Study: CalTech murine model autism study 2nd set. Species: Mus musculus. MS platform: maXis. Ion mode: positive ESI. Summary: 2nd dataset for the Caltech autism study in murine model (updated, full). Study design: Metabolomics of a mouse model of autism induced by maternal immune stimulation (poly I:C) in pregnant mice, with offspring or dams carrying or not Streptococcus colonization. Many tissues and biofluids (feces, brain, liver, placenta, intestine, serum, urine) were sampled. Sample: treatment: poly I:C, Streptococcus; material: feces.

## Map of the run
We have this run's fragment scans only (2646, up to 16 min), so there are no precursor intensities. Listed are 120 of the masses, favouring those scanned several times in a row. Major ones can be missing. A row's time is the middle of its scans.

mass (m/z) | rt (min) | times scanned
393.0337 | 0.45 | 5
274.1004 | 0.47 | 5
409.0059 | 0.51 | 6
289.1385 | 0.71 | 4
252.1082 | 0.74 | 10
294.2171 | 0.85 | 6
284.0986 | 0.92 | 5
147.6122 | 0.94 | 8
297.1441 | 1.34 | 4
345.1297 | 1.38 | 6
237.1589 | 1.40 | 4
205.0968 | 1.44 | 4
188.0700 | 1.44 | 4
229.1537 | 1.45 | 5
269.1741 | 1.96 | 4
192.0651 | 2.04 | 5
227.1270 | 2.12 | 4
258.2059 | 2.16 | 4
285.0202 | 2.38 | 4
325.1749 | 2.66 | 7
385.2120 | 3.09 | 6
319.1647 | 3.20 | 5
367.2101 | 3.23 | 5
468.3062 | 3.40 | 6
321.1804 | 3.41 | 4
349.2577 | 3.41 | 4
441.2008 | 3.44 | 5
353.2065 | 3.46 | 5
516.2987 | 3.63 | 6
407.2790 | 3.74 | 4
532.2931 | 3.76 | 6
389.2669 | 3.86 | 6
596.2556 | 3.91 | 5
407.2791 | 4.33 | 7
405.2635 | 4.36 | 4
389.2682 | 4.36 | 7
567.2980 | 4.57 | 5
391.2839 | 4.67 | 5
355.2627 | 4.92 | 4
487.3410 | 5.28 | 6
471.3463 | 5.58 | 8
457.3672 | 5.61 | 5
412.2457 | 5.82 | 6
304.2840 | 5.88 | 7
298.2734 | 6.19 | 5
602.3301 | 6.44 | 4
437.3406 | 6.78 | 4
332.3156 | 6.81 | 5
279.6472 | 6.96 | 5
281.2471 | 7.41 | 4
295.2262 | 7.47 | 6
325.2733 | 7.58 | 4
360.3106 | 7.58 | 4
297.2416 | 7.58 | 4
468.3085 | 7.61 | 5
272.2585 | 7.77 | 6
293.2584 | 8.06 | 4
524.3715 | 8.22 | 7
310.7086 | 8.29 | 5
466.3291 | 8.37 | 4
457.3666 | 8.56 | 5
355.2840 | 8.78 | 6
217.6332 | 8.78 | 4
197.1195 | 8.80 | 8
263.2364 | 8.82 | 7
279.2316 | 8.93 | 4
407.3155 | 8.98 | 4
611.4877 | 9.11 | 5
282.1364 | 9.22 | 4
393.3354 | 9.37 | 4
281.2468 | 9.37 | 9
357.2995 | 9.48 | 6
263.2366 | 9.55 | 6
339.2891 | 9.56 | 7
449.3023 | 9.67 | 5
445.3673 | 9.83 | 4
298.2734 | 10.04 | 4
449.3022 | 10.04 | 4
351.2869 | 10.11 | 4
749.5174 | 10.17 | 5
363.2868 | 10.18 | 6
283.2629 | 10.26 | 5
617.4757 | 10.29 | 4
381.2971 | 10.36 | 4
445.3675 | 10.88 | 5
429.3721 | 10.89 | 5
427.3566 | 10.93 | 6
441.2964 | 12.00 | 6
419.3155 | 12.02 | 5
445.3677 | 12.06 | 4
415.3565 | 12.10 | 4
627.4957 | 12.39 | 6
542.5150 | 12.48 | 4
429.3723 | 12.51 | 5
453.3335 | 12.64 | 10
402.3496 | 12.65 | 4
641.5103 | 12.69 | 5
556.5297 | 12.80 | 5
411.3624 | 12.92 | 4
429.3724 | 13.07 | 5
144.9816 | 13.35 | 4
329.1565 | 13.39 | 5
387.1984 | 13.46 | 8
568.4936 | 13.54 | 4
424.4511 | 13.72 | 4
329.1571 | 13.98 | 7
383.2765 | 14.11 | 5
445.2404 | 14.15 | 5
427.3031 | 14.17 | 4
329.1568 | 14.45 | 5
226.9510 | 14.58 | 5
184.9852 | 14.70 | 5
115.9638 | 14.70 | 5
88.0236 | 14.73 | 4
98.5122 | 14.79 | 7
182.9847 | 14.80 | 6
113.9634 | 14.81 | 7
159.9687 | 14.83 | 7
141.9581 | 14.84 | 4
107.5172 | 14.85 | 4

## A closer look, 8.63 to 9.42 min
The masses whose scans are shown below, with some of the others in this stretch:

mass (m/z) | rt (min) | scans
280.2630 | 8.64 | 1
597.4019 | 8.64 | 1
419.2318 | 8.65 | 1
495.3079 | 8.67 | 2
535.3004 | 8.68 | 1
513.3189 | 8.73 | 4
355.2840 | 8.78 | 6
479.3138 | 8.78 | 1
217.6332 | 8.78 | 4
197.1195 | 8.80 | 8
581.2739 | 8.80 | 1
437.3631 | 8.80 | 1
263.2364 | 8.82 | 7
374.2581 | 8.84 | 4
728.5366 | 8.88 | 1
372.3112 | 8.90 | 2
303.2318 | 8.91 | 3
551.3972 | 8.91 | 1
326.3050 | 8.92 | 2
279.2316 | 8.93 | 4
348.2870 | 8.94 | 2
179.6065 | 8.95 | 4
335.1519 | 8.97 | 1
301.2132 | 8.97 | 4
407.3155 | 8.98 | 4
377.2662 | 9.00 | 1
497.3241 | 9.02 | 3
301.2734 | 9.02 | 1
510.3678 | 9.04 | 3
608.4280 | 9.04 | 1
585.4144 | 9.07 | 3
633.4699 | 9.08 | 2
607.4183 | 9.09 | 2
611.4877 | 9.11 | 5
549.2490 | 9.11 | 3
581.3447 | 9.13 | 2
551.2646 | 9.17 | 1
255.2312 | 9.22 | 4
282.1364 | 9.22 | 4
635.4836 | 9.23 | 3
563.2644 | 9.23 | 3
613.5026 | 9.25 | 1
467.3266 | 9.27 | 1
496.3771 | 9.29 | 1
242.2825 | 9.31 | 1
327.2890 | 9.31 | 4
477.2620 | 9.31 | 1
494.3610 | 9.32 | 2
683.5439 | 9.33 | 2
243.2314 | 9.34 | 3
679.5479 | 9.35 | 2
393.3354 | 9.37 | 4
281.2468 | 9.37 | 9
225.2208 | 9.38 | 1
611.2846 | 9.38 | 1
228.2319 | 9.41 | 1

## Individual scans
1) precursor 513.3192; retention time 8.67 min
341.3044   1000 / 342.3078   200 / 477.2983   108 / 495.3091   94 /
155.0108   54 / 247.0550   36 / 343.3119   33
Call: Likely the lipid LPG 18:0 (C24H49O9P, [M+H]+). (p = 0.76).
Peaks:
- 495.3091 C24H48O8P+ (H2O lost)
- 477.2983 C24H46O7P+ (2 H2O lost)
- 341.3044 C21H41O3+ (C3H9O6P lost)
- 155.0108 C3H8O5P+

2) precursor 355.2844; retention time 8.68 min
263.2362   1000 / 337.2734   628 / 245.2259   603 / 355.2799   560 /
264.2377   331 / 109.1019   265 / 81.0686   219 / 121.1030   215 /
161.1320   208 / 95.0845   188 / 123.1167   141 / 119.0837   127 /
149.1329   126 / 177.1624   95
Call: Mass differences fit H2O to 337.2734. Ranked ion formulas (unconfirmed): C21H39O4+ 0.93. Top candidate: [M+H]+ of C21H38O4. If C21H39O4+: assigned ions: 337.2734 C21H37O3+, 263.2362 C18H31O+, 245.2259 C18H29+, 161.1320 C12H17+, 149.1329 C11H17+, 123.1167 C9H15+, 109.1019 C8H13+, 95.0845 C7H11+.

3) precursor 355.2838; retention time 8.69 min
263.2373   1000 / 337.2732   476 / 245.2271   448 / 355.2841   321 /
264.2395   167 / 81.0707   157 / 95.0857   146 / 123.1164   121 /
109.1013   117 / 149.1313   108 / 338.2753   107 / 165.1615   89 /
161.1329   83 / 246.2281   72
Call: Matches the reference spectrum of MG 18:2: C21H38O4, ion [M+H]+. Double-bond position and branching are not determined.
Peaks:
- 355.2841 precursor
- 337.2732 C21H37O3+ (H2O lost)
- 263.2373 C18H31O+ (C3H8O3 lost)
- 161.1329 C12H17+
- 149.1313 C11H17+
- 123.1164 C9H15+
- 109.1013 C8H13+
- 95.0857 C7H11+
- 81.0707 C6H9+

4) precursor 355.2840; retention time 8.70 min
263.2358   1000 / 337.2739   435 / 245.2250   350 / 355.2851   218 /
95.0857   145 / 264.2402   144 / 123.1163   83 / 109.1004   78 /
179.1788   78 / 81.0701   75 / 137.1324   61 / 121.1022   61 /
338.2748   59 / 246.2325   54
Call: [M+H]+ of MG 18:2, C21H38O4; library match, given at the level the spectrum supports.
Peaks:
- 355.2851 precursor
- 337.2739 C21H37O3+ (H2O lost)
- 263.2358 C18H31O+ (C3H8O3 lost)
- 245.2250 C18H29+
- 179.1788 C13H23+ (C8H16O4 lost)
- 137.1324 C10H17+
- 123.1163 C9H15+
- 109.1004 C8H13+
- 95.0857 C7H11+
- 81.0701 C6H9+

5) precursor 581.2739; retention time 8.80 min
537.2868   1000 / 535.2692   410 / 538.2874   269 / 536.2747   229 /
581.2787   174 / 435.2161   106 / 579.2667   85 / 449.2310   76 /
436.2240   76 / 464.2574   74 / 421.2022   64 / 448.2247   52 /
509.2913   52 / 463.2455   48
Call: C34H37N4O5+; most likely C34H36N4O5 as [M+H]+. No structure assigned. (p = 0.89). Likely class: Tetrapyrroles and derivatives.
Candidates for C34H36N4O5 [M+H]+, with the chance of each:
- C=Cc1c2[nH]c(c1C)C=C1NC(=C3c4[nH]c(c(C)c4C(=O)C3C(=O)O)C=c3[nH]c(c(C)c3CC)=C2)C(CCC(=O)O)C1C (0.44)
- C=Cc1c(C)c2cc3nc(c(CC(=O)O)c4[nH]c(cc5nc(cc1[nH]2)C(C)=C5CC)c(C)c4C(=O)O)C(CCC=O)C3C (0.08)
- CCC1=C(C)c2cc3nc(cc4[nH]c(c5c6[nH]c(cc1n2)c(C)c6C(=O)OC5=O)C(CCC(=O)O)C4C)C(C)=C3C(C)C (0.08)
- not listed (0.40)
Peaks:
- 581.2787 precursor
- 537.2868 C33H37N4O3+ (CO2 lost)
- 535.2692 C33H35N4O3+ (CH2O2 lost)
- 509.2913 C32H37N4O2+ (C2O3 lost)
- 464.2574 C32H34NO2+ (C2H3N3O3 lost)
- 449.2310 C28H33O5+ (C6H4N4 lost)
- 421.2022 C27H25N4O+ (C7H12O4 lost)

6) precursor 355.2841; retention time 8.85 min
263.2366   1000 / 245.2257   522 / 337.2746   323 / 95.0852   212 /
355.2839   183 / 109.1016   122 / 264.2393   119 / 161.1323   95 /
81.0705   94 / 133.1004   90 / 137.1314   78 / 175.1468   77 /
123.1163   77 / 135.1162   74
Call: C21H38O4, seen as [M+H]+: MG 18:2.
Peaks:
- 355.2839 precursor
- 337.2746 C21H37O3+ (H2O lost)
- 263.2366 C18H31O+ (C3H8O3 lost)
- 245.2257 C18H29+
- 161.1323 C12H17+
- 137.1314 C10H17+
- 135.1162 C10H15+
- 133.1004 C10H13+
- 123.1163 C9H15+
- 109.1016 C8H13+
- 95.0852 C7H11+
- 81.0705 C6H9+

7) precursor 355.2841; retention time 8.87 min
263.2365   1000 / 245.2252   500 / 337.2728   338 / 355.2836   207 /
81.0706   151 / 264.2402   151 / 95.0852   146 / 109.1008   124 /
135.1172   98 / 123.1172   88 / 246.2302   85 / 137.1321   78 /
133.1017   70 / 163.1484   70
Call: Lipid MG 18:2 (C21H38O4, [M+H]+), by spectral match.
Peaks:
- 355.2836 precursor
- 337.2728 C21H37O3+ (H2O lost)
- 263.2365 C18H31O+ (C3H8O3 lost)
- 245.2252 C18H29+
- 163.1484 C12H19+ (C9H20O4 lost)
- 137.1321 C10H17+
- 135.1172 C10H15+
- 133.1017 C10H13+
- 123.1172 C9H15+
- 109.1008 C8H13+
- 95.0852 C7H11+
- 81.0706 C6H9+

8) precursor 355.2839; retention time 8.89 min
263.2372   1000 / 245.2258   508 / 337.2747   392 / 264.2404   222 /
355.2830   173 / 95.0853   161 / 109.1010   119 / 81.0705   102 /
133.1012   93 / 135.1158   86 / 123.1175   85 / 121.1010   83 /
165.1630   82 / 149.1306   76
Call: Lipid MG 18:2 (C21H38O4, [M+H]+), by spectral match.
Peaks:
- 355.2830 precursor
- 263.2372 C18H31O+ (C3H8O3 lost)
- 245.2258 C18H29+
- 165.1630 C12H21+ (C9H18O4 lost)
- 135.1158 C10H15+
- 133.1012 C10H13+
- 123.1175 C9H15+
- 121.1010 C9H13+
- 109.1010 C8H13+
- 95.0853 C7H11+
- 81.0705 C6H9+

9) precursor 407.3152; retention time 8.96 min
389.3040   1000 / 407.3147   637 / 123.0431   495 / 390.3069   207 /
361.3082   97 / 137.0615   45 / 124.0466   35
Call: C25H43O4+; most likely C25H42O4 as [M+H]+. No structure assigned. (p = 0.98).
Candidates for C25H42O4 [M+H]+, with the chance of each:
- O=C(O)CCCCCCCCCCCCCCCCCCc1cc(O)cc(O)c1 (in silico) (0.10)
- not listed (0.90)
Peaks:
- 389.3040 C25H41O3+ (H2O lost)
- 361.3082 C24H41O2+ (CH2O2 lost)
- 123.0431 C7H7O2+

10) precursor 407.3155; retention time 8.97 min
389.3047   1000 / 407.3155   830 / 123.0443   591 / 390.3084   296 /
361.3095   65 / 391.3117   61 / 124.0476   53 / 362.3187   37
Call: C25H43O4+; most likely C25H42O4 as [M+H]+. No structure assigned. (p = 0.99).
Candidates for C25H42O4 [M+H]+, with the chance of each:
- O=C(O)CCCCCCCCCCCCCCCCCCc1cc(O)cc(O)c1 (in silico) (0.10)
- not listed (0.90)
Peaks:
- 407.3155 precursor
- 389.3047 C25H41O3+ (H2O lost)
- 361.3095 C24H41O2+ (CH2O2 lost)
- 123.0443 C7H7O2+

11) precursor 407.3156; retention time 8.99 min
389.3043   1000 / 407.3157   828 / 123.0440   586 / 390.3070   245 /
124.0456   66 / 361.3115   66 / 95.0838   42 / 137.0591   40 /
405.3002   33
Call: C25H43O4+; most likely C25H42O4 as [M+H]+. No structure assigned. (p = 0.98).
Candidates for C25H42O4 [M+H]+, with the chance of each:
- O=C(O)CCCCCCCCCCCCCCCCCCc1cc(O)cc(O)c1 (in silico) (0.10)
- not listed (0.90)
Peaks:
- 407.3157 precursor
- 389.3043 C25H41O3+ (H2O lost)
- 137.0591 C8H9O2+
- 123.0440 C7H7O2+

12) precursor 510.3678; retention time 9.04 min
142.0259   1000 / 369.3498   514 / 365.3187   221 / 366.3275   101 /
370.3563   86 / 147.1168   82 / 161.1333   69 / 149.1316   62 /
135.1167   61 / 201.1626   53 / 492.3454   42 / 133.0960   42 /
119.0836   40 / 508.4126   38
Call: C29H52NO4P, [M+H]+: CC(C)CCCC(C)C1CCC2C3CC=C4CC(OP(=O)(O)OCCN)CCC4(C)C3CCC12C or an isomer (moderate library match).
Peaks:
- 369.3498 C27H45+ (C2H8NO4P lost)
- 201.1626 C15H21+
- 149.1316 C11H17+
- 147.1168 C11H15+
- 142.0259 C2H9NO4P+
- 135.1167 C10H15+

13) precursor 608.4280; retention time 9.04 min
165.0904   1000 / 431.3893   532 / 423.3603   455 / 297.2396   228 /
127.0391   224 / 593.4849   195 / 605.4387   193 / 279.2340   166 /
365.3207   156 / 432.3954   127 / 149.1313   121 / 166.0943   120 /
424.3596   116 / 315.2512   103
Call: Fragments with one fitting formula: 127.0391 C6H7O3+.

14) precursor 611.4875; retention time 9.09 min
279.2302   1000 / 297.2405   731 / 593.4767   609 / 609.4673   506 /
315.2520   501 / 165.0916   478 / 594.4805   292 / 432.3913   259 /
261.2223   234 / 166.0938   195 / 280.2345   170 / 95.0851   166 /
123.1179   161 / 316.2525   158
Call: Tentative composition C36H67O7+. This ion alone may not settle the call.

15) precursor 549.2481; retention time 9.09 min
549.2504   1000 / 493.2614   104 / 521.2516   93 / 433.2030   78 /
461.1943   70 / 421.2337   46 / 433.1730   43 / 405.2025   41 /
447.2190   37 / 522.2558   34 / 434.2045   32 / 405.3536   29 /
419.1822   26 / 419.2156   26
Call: Mass differences fit CO to 521.2516.

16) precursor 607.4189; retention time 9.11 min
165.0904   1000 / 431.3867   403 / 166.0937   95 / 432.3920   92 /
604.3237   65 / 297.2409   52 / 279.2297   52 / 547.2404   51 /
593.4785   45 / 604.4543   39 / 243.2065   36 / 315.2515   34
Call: C35H59O8+; most likely C35H58O8 as [M+H]+. No structure assigned. This scan alone may not settle the call. (p = 0.81).
Peaks:
- 431.3867 C29H51O2+ (C6H8O6 lost)
- 297.2409 C18H33O3+
- 165.0904 C10H13O2+

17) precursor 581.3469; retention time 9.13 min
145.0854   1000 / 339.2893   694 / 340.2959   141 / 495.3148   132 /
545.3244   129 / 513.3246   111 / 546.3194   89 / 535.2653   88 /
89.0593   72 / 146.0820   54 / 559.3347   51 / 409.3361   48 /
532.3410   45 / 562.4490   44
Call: Tentative composition C28H54O10P+. This scan alone may not settle the call. (p = 0.69).
Peaks:
- 545.3244 C28H50O8P+ (2 H2O lost)
- 339.2893 C21H39O3+
- 145.0854 C7H13O3+
- 89.0593 C4H9O2+

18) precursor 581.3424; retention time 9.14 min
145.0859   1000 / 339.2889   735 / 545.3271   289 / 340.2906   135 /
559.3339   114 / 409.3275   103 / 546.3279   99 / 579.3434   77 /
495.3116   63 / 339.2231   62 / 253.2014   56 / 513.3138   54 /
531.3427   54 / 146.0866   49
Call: C28H54O10P+; most likely C28H53O10P as [M+H]+. No structure assigned. This scan alone may not settle the call. (p = 0.76).
Peaks:
- 339.2889 C21H39O3+
- 145.0859 C7H13O3+

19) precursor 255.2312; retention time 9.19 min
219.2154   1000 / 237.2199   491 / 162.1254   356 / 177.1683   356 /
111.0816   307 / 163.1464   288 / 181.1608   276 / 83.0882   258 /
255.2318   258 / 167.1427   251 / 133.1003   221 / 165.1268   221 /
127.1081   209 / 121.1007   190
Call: The ion is C16H31O2+.

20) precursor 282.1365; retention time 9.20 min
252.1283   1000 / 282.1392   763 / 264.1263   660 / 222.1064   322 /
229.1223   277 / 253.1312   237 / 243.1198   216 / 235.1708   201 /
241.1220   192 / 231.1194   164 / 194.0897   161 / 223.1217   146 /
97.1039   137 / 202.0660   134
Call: Mass differences fit H2O to 264.1263.

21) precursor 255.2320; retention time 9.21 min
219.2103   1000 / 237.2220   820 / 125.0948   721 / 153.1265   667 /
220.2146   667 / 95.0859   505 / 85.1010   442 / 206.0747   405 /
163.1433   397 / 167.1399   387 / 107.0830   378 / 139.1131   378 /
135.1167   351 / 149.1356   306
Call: The ion is C16H31O2+.

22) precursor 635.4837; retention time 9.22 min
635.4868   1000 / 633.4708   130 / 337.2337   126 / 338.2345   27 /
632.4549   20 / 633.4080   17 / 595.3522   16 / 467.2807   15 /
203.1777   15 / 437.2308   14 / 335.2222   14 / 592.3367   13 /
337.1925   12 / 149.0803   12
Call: Tentative composition C36H68NaO7+.

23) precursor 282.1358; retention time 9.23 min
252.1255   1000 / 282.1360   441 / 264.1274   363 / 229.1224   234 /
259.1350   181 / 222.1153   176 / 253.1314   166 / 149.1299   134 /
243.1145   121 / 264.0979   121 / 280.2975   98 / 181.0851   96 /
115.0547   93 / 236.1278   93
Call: Mass differences fit CH2O to 252.1255, C2H4O2 to 222.1153. Fragments with one fitting formula: 115.0547 C9H7+.

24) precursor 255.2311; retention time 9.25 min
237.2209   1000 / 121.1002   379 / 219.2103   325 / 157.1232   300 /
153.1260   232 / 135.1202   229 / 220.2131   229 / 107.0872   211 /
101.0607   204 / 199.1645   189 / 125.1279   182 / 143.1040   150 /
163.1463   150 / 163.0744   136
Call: Tentatively the lipid FA 16:1 (C16H30O2, [M+H]+).

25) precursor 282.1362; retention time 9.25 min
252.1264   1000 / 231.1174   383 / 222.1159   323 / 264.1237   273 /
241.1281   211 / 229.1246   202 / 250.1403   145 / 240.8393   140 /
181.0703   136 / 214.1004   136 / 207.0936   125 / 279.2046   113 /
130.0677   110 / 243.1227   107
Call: Mass differences fit CH2O to 252.1264, C2H4O2 to 222.1159.

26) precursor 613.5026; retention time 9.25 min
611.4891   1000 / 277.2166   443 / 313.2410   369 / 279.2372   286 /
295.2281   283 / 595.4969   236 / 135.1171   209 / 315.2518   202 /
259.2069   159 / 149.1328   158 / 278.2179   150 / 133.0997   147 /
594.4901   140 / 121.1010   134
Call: Tentative composition C36H69O7+.

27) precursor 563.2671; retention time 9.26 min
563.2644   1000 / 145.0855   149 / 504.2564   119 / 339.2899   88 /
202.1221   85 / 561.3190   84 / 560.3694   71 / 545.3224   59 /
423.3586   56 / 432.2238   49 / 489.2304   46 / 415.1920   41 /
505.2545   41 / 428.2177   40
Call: Fragments with one fitting formula: 145.0855 C7H13O3+.

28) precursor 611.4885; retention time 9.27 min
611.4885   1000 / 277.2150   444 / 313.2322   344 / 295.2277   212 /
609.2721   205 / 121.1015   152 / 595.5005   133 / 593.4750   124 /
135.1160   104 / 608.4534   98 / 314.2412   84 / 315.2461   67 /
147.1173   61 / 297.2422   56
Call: Fragments with one fitting formula: 147.1173 C11H15+, 135.1160 C10H15+, 121.1015 C9H13+.

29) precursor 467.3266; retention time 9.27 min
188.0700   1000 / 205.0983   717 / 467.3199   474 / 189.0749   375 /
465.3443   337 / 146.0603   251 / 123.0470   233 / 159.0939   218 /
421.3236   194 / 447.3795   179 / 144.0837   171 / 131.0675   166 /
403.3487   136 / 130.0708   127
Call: Likely the lipid FA 18:2 amide of tryptophan (C29H42N2O3, [M+H]+).

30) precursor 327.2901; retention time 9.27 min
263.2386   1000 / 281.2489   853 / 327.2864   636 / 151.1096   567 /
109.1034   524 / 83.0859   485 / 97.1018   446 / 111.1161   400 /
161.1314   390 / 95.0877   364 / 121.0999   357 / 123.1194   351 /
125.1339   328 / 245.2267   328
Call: Mass differences fit C2H6O to 281.2489. Fragments with one fitting formula: 111.1161 C8H15+, 83.0859 C6H11+.

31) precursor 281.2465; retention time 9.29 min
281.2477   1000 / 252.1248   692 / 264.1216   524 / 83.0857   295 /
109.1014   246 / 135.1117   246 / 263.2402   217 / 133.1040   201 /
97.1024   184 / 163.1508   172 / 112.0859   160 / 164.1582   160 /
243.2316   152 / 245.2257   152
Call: Tentative composition C18H33O2+. Some main peaks are unassigned, so the spectrum may be mixed.

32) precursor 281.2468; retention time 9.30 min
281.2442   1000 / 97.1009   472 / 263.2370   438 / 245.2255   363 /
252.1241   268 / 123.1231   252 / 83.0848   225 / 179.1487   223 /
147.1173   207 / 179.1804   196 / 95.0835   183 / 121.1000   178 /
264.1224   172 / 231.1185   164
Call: Mass differences fit H2O to 263.2370, 2 H2O to 245.2255. Fragments with one fitting formula: 97.1009 C7H13+, 83.0848 C6H11+.

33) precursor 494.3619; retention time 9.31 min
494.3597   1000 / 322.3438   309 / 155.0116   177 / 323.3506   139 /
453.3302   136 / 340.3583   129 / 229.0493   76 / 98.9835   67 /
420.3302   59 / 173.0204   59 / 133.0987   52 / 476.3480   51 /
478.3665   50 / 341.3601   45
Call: Tentative composition C25H53NO6P+. This scan alone may not settle the call.

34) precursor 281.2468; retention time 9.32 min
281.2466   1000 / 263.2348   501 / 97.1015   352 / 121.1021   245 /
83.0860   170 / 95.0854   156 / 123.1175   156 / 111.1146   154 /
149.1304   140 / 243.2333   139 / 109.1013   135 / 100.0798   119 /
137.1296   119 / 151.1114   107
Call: The ion is C18H33O2+.

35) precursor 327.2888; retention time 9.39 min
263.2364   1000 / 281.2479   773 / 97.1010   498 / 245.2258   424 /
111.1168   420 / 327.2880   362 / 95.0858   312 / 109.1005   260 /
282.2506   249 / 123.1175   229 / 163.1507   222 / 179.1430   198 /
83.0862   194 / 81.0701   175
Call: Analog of FA 18:2 ethyl ester; mass difference +18.0106, +H2O. That gives C20H39O3+. The link is tentative.
Peaks:
- 327.2880 precursor
- 281.2479 C18H33O2+ (C2H6O lost)
- 263.2364 C18H31O+
- 245.2258 C18H29+
- 179.1430 C12H19O+
- 123.1175 C9H15+
- 111.1168 C8H15+
- 109.1005 C8H13+
- 97.1010 C7H13+
- 95.0858 C7H11+
- 83.0862 C6H11+
- 81.0701 C6H9+

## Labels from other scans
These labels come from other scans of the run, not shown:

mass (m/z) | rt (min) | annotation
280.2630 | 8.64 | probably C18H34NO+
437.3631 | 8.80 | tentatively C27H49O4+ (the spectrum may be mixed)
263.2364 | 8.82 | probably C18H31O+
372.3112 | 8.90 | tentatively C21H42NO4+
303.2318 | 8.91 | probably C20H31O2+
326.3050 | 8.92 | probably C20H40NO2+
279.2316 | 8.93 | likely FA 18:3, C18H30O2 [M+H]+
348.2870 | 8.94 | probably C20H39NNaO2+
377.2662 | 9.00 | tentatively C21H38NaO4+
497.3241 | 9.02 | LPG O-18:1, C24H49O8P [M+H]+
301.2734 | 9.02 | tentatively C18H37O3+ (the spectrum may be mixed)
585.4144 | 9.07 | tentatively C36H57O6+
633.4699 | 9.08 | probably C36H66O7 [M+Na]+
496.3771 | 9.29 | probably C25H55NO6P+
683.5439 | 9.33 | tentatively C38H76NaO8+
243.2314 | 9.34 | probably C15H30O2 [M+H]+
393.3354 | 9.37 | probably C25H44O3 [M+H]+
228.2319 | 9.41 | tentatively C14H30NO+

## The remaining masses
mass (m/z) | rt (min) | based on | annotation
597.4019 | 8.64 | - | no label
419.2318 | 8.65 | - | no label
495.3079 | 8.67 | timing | probably [M+H-H2O]+ of the molecule that gives 513.3189 (likely LPG 18:0)
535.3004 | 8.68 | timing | probably [M+Na]+ of the molecule that gives 513.3189 (likely LPG 18:0)
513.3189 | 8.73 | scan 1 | likely LPG 18:0, C24H49O9P [M+H]+
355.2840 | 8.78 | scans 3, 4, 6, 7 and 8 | putatively MG 18:2, C21H38O4 [M+H]+
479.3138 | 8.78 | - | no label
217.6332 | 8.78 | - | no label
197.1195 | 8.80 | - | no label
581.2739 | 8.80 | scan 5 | probably C34H36N4O5 [M+H]+
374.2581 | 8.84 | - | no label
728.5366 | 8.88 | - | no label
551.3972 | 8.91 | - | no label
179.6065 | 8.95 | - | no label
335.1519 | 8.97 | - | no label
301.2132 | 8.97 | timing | probably [M+Na]+ of the molecule that gives 279.2316 (likely FA 18:3)
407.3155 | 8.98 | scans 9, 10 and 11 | probably C25H42O4 [M+H]+
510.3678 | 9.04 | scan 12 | tentatively CC(C)CCCC(C)C1CCC2C3CC=C4CC(OP(=O)(O)OCCN)CCC4(C)C3CCC12C or an isomer, C29H52NO4P [M+H]+
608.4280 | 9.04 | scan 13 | no label
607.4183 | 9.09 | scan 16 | probably C35H58O8 [M+H]+
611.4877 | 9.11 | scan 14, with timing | probably [M+H]+ of the molecule that gives 633.4699 (C36H66O7)
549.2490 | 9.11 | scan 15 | no label
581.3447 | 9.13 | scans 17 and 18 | probably C28H53O10P [M+H]+
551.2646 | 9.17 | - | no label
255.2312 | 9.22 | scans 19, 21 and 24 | tentatively FA 16:1, C16H30O2 [M+H]+
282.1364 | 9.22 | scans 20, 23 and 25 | no label
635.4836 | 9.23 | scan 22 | tentatively C36H68NaO7+
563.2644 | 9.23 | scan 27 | no label
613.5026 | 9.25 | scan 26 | tentatively C36H69O7+
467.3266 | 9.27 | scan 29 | likely FA 18:2 amide of tryptophan, C29H42N2O3 [M+H]+
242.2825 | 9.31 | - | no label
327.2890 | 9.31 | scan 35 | C20H39O3+
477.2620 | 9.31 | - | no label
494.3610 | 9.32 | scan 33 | tentatively C25H53NO6P+
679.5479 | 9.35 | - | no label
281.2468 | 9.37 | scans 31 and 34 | tentatively C18H33O2+ (the spectrum may be mixed)
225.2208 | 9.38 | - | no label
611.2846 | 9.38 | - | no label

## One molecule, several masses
- At 8.73 min, 3 masses probably come from one molecule, likely LPG 18:0 (C24H49O9P): 513.3189 [M+H]+, 535.3004 [M+Na]+ and 495.3079 [M+H-H2O]+.
- At 8.93 min, 2 masses probably come from one molecule, likely FA 18:3 (C18H30O2): 279.2316 [M+H]+ and 301.2132 [M+Na]+.
- At 9.08 min, 2 masses probably come from one molecule, C36H66O7: 633.4699 [M+Na]+ and 611.4877 [M+H]+.